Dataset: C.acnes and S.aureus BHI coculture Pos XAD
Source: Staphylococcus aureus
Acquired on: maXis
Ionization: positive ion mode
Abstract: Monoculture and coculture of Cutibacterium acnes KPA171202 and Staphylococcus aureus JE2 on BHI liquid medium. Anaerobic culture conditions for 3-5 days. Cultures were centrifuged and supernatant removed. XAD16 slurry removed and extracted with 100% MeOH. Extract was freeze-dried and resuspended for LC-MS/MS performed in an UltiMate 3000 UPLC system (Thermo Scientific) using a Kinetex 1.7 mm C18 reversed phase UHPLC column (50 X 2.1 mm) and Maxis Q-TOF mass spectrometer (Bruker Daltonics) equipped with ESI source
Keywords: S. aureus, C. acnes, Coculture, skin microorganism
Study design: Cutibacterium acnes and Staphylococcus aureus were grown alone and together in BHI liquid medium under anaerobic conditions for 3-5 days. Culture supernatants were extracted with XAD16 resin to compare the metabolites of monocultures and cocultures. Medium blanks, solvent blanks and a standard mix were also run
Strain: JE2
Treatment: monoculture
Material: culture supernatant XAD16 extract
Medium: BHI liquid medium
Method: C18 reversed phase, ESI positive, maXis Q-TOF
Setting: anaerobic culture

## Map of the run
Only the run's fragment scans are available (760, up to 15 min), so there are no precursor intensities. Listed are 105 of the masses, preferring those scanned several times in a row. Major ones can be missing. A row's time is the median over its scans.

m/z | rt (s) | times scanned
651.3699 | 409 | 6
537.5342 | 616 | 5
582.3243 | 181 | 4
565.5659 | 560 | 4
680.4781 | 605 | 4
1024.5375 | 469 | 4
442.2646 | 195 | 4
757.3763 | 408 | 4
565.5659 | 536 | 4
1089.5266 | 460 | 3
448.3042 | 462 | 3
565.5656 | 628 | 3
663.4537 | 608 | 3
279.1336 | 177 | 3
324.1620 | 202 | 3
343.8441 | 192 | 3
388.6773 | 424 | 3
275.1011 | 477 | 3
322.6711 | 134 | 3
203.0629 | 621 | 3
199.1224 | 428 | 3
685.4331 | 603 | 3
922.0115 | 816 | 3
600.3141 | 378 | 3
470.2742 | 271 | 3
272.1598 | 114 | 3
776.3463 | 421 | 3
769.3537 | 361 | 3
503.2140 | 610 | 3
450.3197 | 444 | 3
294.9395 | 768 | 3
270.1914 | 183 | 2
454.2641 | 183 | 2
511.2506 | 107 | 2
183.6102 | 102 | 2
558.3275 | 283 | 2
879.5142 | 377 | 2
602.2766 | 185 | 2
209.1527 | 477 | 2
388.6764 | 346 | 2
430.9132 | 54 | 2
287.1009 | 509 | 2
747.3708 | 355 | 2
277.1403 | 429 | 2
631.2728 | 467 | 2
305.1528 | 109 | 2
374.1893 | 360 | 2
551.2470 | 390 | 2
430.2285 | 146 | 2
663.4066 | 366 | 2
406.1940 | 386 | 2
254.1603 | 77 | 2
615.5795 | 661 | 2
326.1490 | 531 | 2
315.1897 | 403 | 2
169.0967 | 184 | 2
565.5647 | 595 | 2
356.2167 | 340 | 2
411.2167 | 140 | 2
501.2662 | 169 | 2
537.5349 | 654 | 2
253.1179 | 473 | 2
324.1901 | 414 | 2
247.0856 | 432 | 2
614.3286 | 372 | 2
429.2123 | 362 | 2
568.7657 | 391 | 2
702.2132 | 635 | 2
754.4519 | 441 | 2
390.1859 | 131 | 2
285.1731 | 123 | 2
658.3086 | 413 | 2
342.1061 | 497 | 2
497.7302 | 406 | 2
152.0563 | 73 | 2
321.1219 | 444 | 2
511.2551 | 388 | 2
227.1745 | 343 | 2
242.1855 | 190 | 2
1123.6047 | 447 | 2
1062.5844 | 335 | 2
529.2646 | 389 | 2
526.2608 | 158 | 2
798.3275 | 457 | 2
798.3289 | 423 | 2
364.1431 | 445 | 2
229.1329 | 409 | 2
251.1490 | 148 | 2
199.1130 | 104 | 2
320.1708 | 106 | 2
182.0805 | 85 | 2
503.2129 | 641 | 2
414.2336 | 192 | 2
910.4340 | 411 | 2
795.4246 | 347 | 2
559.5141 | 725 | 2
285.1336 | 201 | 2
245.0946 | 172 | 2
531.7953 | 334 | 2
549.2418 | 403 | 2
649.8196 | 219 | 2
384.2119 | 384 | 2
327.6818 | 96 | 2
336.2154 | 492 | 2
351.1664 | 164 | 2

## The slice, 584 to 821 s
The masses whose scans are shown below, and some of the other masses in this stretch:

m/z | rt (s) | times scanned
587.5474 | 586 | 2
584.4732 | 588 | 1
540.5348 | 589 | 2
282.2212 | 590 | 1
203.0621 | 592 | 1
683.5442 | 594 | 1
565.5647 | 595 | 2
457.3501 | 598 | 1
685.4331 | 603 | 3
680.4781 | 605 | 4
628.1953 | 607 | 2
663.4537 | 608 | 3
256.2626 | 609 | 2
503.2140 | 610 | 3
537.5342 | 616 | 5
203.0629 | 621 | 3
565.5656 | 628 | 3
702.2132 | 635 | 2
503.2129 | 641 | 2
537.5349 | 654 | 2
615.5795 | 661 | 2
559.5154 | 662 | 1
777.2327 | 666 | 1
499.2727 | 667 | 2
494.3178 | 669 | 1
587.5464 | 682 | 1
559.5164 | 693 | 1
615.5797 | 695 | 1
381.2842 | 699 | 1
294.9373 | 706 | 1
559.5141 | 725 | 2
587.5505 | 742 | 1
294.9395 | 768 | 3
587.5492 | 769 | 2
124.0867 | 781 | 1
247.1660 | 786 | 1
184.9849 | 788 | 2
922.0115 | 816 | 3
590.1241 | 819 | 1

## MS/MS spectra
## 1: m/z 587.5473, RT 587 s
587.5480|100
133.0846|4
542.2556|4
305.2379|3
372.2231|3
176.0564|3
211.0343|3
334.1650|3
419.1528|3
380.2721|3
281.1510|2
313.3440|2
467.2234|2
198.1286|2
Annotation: The ion is C36H72N2NaO2+. This ion alone may not settle the call.

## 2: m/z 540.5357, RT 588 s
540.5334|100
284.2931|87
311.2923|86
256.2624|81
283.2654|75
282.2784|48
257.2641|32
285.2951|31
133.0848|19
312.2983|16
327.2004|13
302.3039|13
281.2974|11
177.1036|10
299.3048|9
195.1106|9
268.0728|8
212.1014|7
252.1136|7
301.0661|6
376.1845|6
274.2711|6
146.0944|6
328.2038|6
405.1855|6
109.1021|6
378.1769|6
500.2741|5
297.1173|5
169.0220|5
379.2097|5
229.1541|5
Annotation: Best ion formula, uncertain: C34H70NO3+. This scan alone may not settle the call. (p = 0.82).
Peak formulas, by exact mass: m/z 256.2624 C16H34NO+ | m/z 282.2784 C18H36NO+ | m/z 284.2931 C18H38NO+ | m/z 302.3039 C18H40NO2+ | m/z 311.2923 C20H39O2+ | m/z 540.5334 C34H70NO3+ precursor

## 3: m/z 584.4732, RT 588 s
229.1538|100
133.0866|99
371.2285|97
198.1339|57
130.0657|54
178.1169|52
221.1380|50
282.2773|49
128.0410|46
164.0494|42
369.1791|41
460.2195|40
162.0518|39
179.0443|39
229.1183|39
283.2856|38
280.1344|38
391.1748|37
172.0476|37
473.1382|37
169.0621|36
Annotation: Best ion formula, uncertain: C30H66NO9+. This scan alone may not settle the call. Some main peaks are unassigned, so the spectrum may be mixed.

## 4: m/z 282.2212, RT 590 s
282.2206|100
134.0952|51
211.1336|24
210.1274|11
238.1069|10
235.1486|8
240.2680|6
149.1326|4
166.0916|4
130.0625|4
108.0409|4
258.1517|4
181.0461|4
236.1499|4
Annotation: Ion C20H28N+, likely [M+H]+ of C20H27N; structure open. This scan alone may not settle the call. (p = 0.75).
Candidates for C20H27N [M+H]+, with the chance of each: DBDPA, CC(C)(C)c1ccc(Nc2ccc(C(C)(C)C)cc2)cc1: 0.27 | N-phenyl-4-(2,4,4-trimethylpentan-2-yl)aniline, CC(C)(C)CC(C)(C)c1ccc(Nc2ccccc2)cc1: 0.15 | something else: 0.58
Peak formulas, by exact mass: m/z 134.0952 C9H12N+ | m/z 149.1326 C11H17+ | m/z 210.1274 C15H16N+ loss of C5H12 | m/z 211.1336 C15H17N+• | m/z 282.2206 C20H28N+ precursor

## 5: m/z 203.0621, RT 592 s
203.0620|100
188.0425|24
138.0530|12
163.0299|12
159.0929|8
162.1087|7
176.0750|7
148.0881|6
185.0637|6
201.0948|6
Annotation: The ion is C11H11N2S+. This scan alone may not settle the call.

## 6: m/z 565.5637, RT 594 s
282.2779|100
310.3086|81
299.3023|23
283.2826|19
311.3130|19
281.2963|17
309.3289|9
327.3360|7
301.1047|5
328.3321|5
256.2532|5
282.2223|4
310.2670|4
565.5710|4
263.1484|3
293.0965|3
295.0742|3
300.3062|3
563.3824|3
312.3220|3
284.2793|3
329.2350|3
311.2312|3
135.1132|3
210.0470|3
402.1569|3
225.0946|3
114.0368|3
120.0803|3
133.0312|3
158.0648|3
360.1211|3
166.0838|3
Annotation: Tentatively N-[2-(hexadecanoylamino)ethyl]octadecanamide, CCCCCCCCCCCCCCCCCC(=O)NCCNC(=O)CCCCCCCCCCCCCCC or a related isomer (C36H72N2O2, [M+H]+). This scan alone may not settle the call. (p = 0.67).
Peak formulas, by exact mass: m/z 282.2779 C18H36NO+ | m/z 310.3086 C20H40NO+ | m/z 327.3360 C20H43N2O+

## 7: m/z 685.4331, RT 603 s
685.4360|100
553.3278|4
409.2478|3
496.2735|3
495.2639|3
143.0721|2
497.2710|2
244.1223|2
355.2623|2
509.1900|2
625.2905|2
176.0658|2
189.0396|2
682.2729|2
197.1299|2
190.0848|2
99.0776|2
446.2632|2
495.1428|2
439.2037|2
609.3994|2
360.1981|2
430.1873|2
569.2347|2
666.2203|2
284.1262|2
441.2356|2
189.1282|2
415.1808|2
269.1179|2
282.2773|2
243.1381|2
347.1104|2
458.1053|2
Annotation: Best ion formula, uncertain: C42H63NaO4P+. This ion alone may not settle the call.

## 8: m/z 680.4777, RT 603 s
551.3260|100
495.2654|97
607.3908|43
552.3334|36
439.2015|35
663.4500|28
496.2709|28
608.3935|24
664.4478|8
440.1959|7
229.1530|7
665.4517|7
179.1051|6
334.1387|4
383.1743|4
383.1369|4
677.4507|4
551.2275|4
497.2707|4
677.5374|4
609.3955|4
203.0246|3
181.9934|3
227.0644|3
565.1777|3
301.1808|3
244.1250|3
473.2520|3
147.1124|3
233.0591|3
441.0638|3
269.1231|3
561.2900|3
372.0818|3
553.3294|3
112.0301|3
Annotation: Likely Tris(2,4-di-tert-butylphenyl)phosphate, CC(C)(C)c1ccc(OP(=O)(Oc2ccc(C(C)(C)C)cc2C(C)(C)C)Oc2ccc(C(C)(C)C)cc2C(C)(C)C)c(C(C)(C)C)c1 (C42H63O4P, [M+NH4]+). (p = 0.78). Class: Organic phosphoric acids and derivatives.
Candidates for C42H63O4P [M+NH4]+, with the chance of each: Tris(2,4-di-tert-butylphenyl)phosphate, CC(C)(C)c1ccc(OP(=O)(Oc2ccc(C(C)(C)C)cc2C(C)(C)C)Oc2ccc(C(C)(C)C)cc2C(C)(C)C)c(C(C)(C)C)c1: 0.78 | something else: 0.22
Peak formulas, by exact mass: m/z 383.1743 C23H28O3P+ | m/z 439.2015 C26H32O4P+ | m/z 440.1959 C25H31NO4P+ | m/z 495.2654 C30H40O4P+ | m/z 551.3260 C34H48O4P+ | m/z 552.3334 C34H49O4P+• | m/z 607.3908 C38H56O4P+ loss of C4H11N | m/z 608.3935 C38H57O4P+• | m/z 663.4500 C42H64O4P+ loss of NH3 | m/z 664.4478 C41H63NO4P+ loss of CH4

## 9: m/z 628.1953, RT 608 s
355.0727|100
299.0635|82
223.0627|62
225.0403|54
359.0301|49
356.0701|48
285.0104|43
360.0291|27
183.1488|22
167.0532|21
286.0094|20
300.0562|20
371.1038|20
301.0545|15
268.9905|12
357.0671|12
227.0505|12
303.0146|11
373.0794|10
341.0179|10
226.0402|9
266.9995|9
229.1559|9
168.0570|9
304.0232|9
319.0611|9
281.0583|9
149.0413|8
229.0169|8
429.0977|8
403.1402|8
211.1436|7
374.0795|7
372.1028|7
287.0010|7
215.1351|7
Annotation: Reads as siloxane background ion. (p = 0.95)

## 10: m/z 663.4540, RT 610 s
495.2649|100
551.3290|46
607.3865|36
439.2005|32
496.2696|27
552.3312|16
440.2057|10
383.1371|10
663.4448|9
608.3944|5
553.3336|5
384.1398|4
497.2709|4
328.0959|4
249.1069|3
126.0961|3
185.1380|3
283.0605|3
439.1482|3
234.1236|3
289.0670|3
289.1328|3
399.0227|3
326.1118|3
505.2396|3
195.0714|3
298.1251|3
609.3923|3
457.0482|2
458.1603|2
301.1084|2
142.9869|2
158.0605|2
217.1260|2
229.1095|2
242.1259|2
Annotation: Appears at about the same time as scan 8, and the two masses fit one molecule, C42H63O4P, as [M+NH4]+ there and [M+H]+ here. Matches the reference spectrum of Tris(2,4-di-tert-butylphenyl)phosphate. Formula C42H63O4P, ion [M+H]+, structure CC(C)(C)c1ccc(OP(=O)(Oc2ccc(C(C)(C)C)cc2C(C)(C)C)Oc2ccc(C(C)(C)C)cc2C(C)(C)C)c(C(C)(C)C)c1. (Organic acids and derivatives / Organic phosphoric acids and derivatives).
Peak formulas, by exact mass: m/z 439.2005 C26H32O4P+ | m/z 495.2649 C30H40O4P+ | m/z 607.3865 C38H56O4P+ loss of C4H8 | m/z 663.4448 C42H64O4P+ precursor

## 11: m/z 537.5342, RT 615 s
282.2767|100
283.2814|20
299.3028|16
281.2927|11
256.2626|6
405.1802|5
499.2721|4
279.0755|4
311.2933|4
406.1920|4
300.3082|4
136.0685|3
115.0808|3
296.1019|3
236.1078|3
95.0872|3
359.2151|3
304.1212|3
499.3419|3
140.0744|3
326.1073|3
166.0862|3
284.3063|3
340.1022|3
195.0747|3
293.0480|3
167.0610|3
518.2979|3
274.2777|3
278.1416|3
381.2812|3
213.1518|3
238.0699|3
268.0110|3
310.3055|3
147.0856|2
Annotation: Tentatively N-[2-(hexadecanoylamino)ethyl]hexadecanamide, CCCCCCCCCCCCCCCC(=O)NCCNC(=O)CCCCCCCCCCCCCCC or a related isomer (C34H68N2O2, [M+H]+). (p = 0.59). Class: Fatty Acyls. This scan alone may not settle the call.
Peak formulas, by exact mass: m/z 256.2626 C16H34NO+ | m/z 281.2927 C18H37N2+ | m/z 282.2767 C18H36NO+

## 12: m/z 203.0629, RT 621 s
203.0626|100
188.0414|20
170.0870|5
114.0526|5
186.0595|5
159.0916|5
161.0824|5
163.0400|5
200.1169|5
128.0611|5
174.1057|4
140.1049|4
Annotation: The ion is C11H11N2S+. This scan alone may not settle the call.

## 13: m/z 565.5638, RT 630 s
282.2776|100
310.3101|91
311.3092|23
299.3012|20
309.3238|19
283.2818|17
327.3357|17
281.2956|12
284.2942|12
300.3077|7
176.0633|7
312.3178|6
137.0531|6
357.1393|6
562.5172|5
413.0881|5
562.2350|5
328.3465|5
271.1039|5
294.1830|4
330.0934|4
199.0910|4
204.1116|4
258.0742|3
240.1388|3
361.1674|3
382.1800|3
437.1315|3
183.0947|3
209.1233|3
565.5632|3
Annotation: Best ion formula, uncertain: C36H73N2O2+. This scan alone may not settle the call. (p = 0.89).
Candidates for C36H72N2O2 [M+H]+, with the chance of each: N-[2-(hexadecanoylamino)ethyl]octadecanamide, CCCCCCCCCCCCCCCCCC(=O)NCCNC(=O)CCCCCCCCCCCCCCC: 0.16 | N-[4-(hexadecanoylamino)butyl]hexadecanamide, CCCCCCCCCCCCCCCC(=O)NCCCCNC(=O)CCCCCCCCCCCCCCC: 0.08 | something else: 0.76
Peak formulas, by exact mass: m/z 282.2776 C18H36NO+ | m/z 284.2942 C18H38NO+ | m/z 309.3238 C20H41N2+ | m/z 310.3101 C20H40NO+ | m/z 327.3357 C20H43N2O+ | m/z 565.5632 C36H73N2O2+ precursor

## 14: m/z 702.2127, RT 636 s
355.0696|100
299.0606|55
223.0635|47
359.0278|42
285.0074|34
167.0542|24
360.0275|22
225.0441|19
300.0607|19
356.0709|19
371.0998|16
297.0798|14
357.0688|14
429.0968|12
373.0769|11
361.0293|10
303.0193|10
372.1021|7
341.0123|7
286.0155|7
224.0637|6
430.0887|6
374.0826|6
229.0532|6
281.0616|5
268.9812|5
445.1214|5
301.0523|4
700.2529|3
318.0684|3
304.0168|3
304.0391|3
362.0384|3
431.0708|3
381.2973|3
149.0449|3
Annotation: Reads as siloxane background ion. (p = 0.95)

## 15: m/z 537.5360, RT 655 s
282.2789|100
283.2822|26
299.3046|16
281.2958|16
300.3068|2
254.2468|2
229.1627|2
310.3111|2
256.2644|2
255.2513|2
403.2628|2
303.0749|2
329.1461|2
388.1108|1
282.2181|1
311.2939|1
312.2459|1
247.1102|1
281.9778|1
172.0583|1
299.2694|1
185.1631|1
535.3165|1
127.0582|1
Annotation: Ranked ion formulas (unconfirmed): C34H69N2O2+ 0.15. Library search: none.

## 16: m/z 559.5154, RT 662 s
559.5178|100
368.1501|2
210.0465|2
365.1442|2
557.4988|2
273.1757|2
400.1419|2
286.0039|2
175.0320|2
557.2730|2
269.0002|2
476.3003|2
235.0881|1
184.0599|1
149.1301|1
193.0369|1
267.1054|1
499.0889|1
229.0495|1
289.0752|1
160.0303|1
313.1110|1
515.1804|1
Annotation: Best ion formula, uncertain: C34H68N2NaO2+. This ion alone may not settle the call.

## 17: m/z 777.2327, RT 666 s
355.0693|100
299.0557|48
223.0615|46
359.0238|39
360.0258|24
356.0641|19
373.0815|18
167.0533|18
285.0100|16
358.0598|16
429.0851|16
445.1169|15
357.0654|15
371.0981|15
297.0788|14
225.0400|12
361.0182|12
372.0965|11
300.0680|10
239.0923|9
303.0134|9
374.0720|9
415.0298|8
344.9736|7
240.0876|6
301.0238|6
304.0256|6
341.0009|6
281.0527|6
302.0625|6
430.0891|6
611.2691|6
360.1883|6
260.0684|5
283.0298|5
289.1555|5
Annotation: Reads as siloxane background ion. (p = 0.95)

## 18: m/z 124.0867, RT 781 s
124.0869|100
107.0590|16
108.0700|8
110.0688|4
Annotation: Ion C6H10N3+, likely [M+H]+ of C6H9N3; structure open. (p = 0.90).
Candidates, with the chance of each: benzene-1,3,5-triamine, Nc1cc(N)cc(N)c1 as [M+H]+: 0.37 | benzene-1,2,4-triamine, Nc1ccc(N)c(N)c1 as [M+H]+: 0.24 | 2-methyliminopyridin-1-amine, CNc1cccc[n+]1N as [M]+: 0.04 | something else: 0.35
Peak formulas, by exact mass: m/z 107.0590 C6H7N2+ loss of NH3 | m/z 124.0869 C6H10N3+ precursor

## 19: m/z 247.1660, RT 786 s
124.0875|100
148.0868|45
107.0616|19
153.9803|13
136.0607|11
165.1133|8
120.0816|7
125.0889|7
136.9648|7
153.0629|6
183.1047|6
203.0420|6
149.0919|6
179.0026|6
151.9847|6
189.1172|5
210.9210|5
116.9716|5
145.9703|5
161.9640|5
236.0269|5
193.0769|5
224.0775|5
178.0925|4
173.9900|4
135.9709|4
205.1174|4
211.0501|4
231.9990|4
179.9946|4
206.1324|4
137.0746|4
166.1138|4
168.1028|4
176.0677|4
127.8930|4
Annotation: Elutes with scan 18, and the two masses fit one molecule, C6H9N3, as [M+H]+ there and [2M+H]+ here. That would make the ion C12H19N6+.

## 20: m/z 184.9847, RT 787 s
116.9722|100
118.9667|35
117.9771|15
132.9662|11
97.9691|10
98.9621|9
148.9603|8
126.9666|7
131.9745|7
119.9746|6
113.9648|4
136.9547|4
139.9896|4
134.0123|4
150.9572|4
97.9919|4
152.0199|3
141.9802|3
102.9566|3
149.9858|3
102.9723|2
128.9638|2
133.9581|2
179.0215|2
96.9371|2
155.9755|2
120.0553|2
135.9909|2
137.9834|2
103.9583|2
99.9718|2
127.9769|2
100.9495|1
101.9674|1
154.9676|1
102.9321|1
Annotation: Reads as inorganic or metal-containing ion. (p = 0.80)

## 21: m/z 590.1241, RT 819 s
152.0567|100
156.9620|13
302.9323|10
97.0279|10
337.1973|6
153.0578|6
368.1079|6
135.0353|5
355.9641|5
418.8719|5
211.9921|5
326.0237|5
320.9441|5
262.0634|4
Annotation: Ion C19H25N7O13P+, likely [M+H]+ of C19H24N7O13P; structure open. (p = 0.89). Class: Purine nucleotides.
Candidates for C19H24N7O13P [M+H]+, with the chance of each: Nc1nc2c(ncn2C2OC(CO)C(OP(=O)(O)OCC3OC(n4ccc(=O)[nH]c4=O)C(O)C3O)C2O)c(=O)[nH]1: 0.10 | N=c1nc(O)c2ncn(C3OC(COP(=O)(O)OC4C(O)C(CO)OC4n4ccc(O)nc4=O)C(O)C3O)c2[nH]1: 0.06 | Nc1nc2c(ncn2C2OC(COP(=O)(O)OC3C(CO)OC(n4ccc(=O)[nH]c4=O)C3O)C(O)C2O)c(=O)[nH]1: 0.05 | Nc1nc2c(ncn2C2OC(COP(=O)(O)OCC3OC(n4ccc(=O)[nH]c4=O)C(O)C3O)C(O)C2O)c(=O)[nH]1: 0.04 | something else: 0.75
Peak formulas, by exact mass: m/z 97.0279 C5H5O2+

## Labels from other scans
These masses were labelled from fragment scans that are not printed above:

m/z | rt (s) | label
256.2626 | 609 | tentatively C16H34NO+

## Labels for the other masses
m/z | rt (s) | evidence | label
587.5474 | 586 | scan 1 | probably C36H72N2NaO2+
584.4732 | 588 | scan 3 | tentatively C30H66NO9+ (the spectrum may be mixed)
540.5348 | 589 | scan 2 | tentatively C34H70NO3+
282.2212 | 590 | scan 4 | probably C20H27N [M+H]+
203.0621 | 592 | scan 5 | probably C11H11N2S+
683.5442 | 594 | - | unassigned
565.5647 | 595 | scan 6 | tentatively N-[2-(hexadecanoylamino)ethyl]octadecanamide or an isomer, C36H72N2O2 [M+H]+, usually a lab contaminant
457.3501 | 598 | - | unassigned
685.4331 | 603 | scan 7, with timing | probably [M+Na]+ of the molecule that gives 663.4537 (putatively Tris(2,4-di-tert-butylphenyl)phosphate), usually a lab contaminant
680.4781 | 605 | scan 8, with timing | probably [M+NH4]+ of the molecule that gives 663.4537 (putatively Tris(2,4-di-tert-butylphenyl)phosphate), usually a lab contaminant
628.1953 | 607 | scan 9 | probably a siloxane background ion
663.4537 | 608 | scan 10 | putatively Tris(2,4-di-tert-butylphenyl)phosphate, C42H63O4P [M+H]+, usually a lab contaminant
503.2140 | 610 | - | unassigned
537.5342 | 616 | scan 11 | tentatively N-[2-(hexadecanoylamino)ethyl]hexadecanamide or an isomer, C34H68N2O2 [M+H]+, usually a lab contaminant
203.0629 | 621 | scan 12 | probably C11H11N2S+
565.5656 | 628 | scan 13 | tentatively C36H73N2O2+
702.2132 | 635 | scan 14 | probably a siloxane background ion
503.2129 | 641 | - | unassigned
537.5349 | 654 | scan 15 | unassigned
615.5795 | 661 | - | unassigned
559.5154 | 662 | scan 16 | tentatively C34H68N2NaO2+
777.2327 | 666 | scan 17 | probably a siloxane background ion
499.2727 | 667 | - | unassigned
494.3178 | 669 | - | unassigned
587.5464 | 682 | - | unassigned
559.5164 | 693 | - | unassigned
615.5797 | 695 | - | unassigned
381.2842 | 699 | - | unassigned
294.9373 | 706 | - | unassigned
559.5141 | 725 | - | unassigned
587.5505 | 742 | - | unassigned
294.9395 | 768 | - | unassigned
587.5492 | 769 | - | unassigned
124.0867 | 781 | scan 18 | probably C6H9N3 [M+H]+
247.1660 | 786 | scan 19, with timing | probably [2M+H]+ of the molecule that gives 124.0867 (C6H9N3)
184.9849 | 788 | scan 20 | probably an inorganic or metal-containing ion
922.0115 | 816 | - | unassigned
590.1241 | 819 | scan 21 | probably C19H24N7O13P [M+H]+

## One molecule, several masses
- At 608 s, 3 masses probably come from one molecule, putatively Tris(2,4-di-tert-butylphenyl)phosphate (C42H63O4P), usually a lab contaminant: 663.4537 [M+H]+, 685.4331 [M+Na]+ and 680.4781 [M+NH4]+.
- At 781 s, 2 masses probably come from one molecule, C6H9N3: 124.0867 [M+H]+ and 247.1660 [2M+H]+.